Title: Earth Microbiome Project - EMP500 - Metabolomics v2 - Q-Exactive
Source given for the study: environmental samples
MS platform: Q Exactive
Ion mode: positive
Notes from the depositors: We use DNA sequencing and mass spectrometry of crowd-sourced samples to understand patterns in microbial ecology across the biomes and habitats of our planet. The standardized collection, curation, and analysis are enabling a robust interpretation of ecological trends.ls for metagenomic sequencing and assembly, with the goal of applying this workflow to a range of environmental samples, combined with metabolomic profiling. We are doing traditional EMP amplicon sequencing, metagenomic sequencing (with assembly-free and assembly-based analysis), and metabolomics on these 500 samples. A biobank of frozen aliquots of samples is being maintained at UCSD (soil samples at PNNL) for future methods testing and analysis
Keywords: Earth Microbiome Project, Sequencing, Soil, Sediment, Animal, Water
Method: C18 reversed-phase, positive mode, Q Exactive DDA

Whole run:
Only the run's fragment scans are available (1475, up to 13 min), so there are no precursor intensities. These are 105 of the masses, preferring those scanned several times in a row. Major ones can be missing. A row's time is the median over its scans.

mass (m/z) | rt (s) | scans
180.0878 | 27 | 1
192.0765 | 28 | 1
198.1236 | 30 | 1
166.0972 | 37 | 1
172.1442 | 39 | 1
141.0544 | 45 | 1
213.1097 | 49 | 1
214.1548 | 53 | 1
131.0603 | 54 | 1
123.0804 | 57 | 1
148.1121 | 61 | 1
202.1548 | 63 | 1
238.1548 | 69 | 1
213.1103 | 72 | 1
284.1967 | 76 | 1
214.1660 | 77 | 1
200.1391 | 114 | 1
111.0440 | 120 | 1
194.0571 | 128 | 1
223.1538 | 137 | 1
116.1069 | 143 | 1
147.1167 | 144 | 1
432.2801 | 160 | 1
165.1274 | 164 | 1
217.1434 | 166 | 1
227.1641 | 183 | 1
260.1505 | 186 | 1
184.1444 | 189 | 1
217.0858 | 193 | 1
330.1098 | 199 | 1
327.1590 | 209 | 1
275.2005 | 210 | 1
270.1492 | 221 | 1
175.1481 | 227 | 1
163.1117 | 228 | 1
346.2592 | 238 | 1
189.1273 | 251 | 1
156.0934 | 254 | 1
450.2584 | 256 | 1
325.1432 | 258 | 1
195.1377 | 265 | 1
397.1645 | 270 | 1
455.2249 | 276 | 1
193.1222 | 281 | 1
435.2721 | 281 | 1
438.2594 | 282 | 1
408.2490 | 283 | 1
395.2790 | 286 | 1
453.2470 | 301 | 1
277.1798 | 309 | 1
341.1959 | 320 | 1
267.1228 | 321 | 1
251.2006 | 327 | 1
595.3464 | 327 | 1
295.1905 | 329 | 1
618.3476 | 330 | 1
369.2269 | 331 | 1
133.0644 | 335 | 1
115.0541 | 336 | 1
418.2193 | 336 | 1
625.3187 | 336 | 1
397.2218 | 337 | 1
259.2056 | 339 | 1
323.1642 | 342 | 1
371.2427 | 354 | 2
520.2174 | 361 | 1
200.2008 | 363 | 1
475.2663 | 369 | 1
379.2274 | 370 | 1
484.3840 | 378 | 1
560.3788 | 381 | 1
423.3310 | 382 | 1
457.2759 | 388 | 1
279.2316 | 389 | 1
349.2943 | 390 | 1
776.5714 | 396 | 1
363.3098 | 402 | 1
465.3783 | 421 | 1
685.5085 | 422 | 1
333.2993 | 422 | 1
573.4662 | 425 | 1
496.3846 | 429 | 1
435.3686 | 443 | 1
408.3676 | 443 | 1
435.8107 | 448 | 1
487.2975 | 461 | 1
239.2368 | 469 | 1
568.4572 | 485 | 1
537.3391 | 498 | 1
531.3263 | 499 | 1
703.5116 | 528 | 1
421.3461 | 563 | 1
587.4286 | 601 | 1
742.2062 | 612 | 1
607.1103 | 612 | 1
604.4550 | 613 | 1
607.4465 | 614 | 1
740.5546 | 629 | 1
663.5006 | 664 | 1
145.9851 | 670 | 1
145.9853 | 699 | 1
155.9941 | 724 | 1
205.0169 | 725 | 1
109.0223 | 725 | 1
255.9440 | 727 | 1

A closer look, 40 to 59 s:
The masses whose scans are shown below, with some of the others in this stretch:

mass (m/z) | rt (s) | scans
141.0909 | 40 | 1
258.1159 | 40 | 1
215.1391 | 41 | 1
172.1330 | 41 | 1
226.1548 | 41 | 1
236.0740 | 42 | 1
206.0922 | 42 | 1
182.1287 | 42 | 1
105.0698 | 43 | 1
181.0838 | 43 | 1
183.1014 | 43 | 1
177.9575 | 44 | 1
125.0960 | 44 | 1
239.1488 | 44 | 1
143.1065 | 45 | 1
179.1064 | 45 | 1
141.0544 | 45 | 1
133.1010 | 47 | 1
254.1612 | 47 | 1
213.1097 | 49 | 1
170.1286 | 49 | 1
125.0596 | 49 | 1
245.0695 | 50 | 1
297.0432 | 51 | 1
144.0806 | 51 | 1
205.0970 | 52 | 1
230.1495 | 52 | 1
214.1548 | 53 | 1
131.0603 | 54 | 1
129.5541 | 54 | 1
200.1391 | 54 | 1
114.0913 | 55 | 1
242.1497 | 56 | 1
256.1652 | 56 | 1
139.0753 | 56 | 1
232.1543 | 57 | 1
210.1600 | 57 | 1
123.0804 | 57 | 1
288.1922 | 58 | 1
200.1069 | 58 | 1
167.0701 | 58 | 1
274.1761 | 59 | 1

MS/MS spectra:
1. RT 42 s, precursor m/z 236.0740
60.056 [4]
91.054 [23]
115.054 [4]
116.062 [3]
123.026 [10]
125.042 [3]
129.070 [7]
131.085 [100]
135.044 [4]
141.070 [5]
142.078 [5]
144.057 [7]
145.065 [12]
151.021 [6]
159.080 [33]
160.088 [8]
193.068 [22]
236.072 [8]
Fragments: 159.080 C11H11O+, 131.085 C10H11+. Ion formula probably C12H14NO2S+.

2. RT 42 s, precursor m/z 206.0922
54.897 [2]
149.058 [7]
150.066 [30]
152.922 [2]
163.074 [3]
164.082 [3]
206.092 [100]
Fragments: 164.082 C8H10N3O+, 150.066 C7H8N3O+. Ion C10H12N3O2+, likely [M+H]+ of C10H11N3O2; structure open.

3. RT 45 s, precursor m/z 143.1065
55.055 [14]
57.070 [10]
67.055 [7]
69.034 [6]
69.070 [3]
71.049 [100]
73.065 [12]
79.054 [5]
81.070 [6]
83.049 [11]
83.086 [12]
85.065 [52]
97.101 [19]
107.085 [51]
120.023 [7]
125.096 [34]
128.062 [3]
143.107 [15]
Peaks explained: 107.085 C8H11+, 85.065 C5H9O+, 71.049 C4H7O+. Ion C8H15O2+, likely [M+H]+ of C8H14O2; structure open.

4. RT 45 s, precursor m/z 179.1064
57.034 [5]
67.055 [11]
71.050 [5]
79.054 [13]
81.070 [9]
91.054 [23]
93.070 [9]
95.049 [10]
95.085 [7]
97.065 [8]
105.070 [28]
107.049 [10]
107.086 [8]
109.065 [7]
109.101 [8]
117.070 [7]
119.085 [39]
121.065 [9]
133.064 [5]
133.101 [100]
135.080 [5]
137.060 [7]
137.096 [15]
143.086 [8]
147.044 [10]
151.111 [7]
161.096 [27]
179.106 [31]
Assigned ions: 133.101 C10H13+, 119.085 C9H11+. Ion C11H15O2+, likely [M+H]+ of C11H14O2; structure open.
Ranked candidates:
- Loliolide, CC1(C)CC(O)CC2(C)OC(=O)C=C12 as [M+H-H2O]+ 19%
- 4a,7-dimethyl-6,8a-dihydro-5H-chromen-2-one, CC1=CC2OC(=O)C=CC2(C)CC1 as [M+H]+ 4%
- something else 77%

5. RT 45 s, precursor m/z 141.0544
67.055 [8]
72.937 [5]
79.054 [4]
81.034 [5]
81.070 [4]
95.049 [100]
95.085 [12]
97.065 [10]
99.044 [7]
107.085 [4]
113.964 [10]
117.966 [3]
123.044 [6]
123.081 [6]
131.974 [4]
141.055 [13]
Composition C7H9O3+; not identified further.

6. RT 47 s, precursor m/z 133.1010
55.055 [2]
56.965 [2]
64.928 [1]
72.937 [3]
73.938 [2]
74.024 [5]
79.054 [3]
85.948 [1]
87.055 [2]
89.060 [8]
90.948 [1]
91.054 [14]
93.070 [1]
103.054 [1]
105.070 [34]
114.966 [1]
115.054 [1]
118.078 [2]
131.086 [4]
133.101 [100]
Fragment formulas: 105.070 C8H9+, 91.054 C7H7+, 79.054 C6H7+. Composition C10H13+; not identified further.

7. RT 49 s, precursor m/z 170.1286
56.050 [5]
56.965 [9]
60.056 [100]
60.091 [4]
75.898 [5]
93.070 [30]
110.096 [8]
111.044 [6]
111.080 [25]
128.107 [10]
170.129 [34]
Fragment formulas: 128.107 C7H14NO+, 111.080 C7H11O+, 110.096 C7H12N+, 93.070 C7H9+, 56.050 C3H6N+. Composition C8H16N3O+; not identified further.

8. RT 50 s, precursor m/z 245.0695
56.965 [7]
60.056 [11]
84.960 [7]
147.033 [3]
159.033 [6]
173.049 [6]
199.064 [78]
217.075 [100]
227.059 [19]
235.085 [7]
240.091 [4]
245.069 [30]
Reads as metal adduct ion.

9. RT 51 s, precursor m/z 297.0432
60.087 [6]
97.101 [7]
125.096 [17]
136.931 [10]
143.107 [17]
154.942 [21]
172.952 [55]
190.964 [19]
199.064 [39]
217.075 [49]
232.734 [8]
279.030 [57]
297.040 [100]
No annotation.

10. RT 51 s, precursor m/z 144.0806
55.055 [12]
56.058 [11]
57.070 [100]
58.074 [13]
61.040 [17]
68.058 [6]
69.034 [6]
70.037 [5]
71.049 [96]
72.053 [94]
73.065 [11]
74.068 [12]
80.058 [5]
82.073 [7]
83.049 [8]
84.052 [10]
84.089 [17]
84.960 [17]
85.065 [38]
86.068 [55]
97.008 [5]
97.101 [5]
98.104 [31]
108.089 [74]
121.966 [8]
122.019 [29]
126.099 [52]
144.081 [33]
Ion formula probably C10H10N+. A better scan would help confirm this. Some main peaks are unassigned, so the spectrum may be mixed.

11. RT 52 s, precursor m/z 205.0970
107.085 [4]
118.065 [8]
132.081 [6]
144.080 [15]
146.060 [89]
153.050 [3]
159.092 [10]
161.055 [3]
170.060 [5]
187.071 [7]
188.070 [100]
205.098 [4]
Assigned ions: 188.070 C11H10NO2+, 146.060 C9H8NO+. Putatively Tryptophan (C11H12N2O2, [M+H]+): NC(Cc1c[nH]c2ccccc12)C(=O)O The spectrum does not separate it from O=C(O)CNCc1c[nH]c2ccccc12.

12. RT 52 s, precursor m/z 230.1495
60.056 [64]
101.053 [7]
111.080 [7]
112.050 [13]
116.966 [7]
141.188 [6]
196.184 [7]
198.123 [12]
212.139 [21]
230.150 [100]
Assigned ions: 212.139 C10H18N3O2+, 198.123 C9H16N3O2+, 112.050 C4H6N3O+, 111.080 C7H11O+. Ion C10H20N3O3+, likely [M+H]+ of C10H19N3O3; structure open.

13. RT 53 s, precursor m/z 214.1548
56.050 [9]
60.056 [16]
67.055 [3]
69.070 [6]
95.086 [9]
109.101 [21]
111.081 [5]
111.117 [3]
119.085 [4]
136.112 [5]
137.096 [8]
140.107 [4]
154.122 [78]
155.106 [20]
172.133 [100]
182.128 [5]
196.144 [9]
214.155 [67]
Composition C10H20N3O2+; not identified further.

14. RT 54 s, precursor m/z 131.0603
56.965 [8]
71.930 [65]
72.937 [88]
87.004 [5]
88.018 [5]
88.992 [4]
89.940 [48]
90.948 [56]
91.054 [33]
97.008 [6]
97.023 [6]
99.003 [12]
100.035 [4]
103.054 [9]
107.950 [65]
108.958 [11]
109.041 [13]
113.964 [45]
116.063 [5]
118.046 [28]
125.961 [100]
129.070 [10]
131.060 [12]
Composition C8H7N2+; not identified further. A better scan would help confirm this. Some main peaks are unassigned, so the spectrum may be mixed.

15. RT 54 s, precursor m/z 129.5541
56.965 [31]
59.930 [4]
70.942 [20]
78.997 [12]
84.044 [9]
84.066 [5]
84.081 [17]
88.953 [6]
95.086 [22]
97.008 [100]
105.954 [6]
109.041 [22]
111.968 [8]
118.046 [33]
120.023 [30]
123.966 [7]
No annotation.

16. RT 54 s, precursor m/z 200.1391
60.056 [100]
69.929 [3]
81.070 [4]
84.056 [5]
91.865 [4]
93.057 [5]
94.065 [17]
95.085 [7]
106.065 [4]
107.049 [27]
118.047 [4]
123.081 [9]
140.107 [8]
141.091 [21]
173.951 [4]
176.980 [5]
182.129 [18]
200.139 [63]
Assigned product ions: 182.129 C9H16N3O+, 141.091 C8H13O2+, 140.107 C8H14NO+, 123.081 C8H11O+, 107.049 C7H7O+, 94.065 C6H8N+. Ion C9H18N3O2+, likely [M+H]+ of C9H17N3O2; structure open.

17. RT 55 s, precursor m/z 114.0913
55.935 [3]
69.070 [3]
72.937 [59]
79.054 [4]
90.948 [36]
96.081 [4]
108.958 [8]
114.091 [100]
Fragment formulas: 96.081 C6H10N+, 79.054 C6H7+. Ion formula probably C6H12NO+.

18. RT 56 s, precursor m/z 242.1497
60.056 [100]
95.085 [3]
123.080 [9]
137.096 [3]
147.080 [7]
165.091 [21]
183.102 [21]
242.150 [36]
Peaks explained: 183.102 C10H15O3+, 165.091 C10H13O2+, 147.080 C10H11O+, 123.080 C8H11O+. Ion C11H20N3O3+, likely [M+H]+ of C11H19N3O3; structure open.

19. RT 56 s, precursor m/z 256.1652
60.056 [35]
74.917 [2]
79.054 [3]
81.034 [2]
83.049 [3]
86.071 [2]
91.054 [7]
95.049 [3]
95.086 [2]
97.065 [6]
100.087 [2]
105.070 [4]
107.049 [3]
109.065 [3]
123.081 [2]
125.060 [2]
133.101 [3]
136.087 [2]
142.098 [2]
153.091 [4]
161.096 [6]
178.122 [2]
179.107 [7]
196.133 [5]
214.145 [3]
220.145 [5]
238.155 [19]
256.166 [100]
Assigned product ions: 238.155 C12H20N3O2+, 179.107 C11H15O2+, 91.054 C7H7+. Composition C12H22N3O3+; not identified further.

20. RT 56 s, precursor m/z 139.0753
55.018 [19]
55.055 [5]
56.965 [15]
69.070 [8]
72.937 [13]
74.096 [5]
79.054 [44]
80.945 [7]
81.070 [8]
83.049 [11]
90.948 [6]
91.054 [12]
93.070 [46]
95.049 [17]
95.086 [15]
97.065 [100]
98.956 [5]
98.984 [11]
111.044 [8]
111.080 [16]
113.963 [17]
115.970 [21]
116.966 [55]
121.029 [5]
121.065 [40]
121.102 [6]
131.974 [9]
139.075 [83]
Peaks explained: 97.065 C6H9O+, 93.070 C7H9+. Composition C8H11O2+; not identified further.

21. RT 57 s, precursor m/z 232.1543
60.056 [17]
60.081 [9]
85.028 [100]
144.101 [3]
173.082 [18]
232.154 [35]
Fragment formulas: 173.082 C8H13O4+, 85.028 C4H5O2+, 60.081 C3H10N+. [M+H]+ of CAR 4:0, C11H21NO4 (rule-based lipid annotation). Branching and the place of the chain on the backbone are not determined.

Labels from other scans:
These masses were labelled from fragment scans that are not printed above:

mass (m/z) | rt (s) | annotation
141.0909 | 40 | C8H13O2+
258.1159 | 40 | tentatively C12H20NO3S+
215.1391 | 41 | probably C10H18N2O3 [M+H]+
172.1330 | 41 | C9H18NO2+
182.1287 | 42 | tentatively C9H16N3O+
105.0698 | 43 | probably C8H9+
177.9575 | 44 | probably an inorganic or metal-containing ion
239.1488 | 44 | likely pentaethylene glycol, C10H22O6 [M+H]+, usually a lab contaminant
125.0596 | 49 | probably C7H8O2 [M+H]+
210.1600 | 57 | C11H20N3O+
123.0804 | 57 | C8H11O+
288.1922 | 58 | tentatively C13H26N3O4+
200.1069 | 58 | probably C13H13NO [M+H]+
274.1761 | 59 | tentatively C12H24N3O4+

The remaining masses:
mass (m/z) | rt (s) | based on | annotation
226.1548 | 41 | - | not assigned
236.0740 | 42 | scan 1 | tentatively C12H14NO2S+
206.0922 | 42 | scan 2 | probably C10H11N3O2 [M+H]+
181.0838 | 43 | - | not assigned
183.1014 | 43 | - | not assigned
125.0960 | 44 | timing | probably [M+H-H2O]+ of the molecule that gives 143.1065 (C8H14O2)
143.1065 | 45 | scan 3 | probably C8H14O2 [M+H]+
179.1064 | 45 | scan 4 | probably C11H14O2 [M+H]+
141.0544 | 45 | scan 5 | C7H9O3+
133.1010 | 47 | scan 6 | C10H13+
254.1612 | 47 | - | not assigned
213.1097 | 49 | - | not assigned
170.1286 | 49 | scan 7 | C8H16N3O+
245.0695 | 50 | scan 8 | probably a metal adduct ion
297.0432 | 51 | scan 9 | not assigned
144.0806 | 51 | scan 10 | tentatively C10H10N+ (the spectrum may be mixed)
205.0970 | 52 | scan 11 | putatively Tryptophan or an isomer, C11H12N2O2 [M+H]+
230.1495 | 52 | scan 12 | probably C10H19N3O3 [M+H]+
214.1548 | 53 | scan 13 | C10H20N3O2+
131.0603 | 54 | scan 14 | probably C8H7N2+ (the spectrum may be mixed)
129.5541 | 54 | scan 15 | not assigned
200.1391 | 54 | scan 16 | probably C9H17N3O2 [M+H]+
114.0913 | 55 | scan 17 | tentatively C6H12NO+
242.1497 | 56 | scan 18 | probably C11H19N3O3 [M+H]+
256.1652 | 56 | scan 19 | C12H22N3O3+
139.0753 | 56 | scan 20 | C8H11O2+
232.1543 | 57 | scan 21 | CAR 4:0, C11H21NO4 [M+H]+
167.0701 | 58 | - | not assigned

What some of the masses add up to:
- At 45 s, 2 masses probably come from one molecule, C8H14O2: 143.1065 [M+H]+ and 125.0960 [M+H-H2O]+.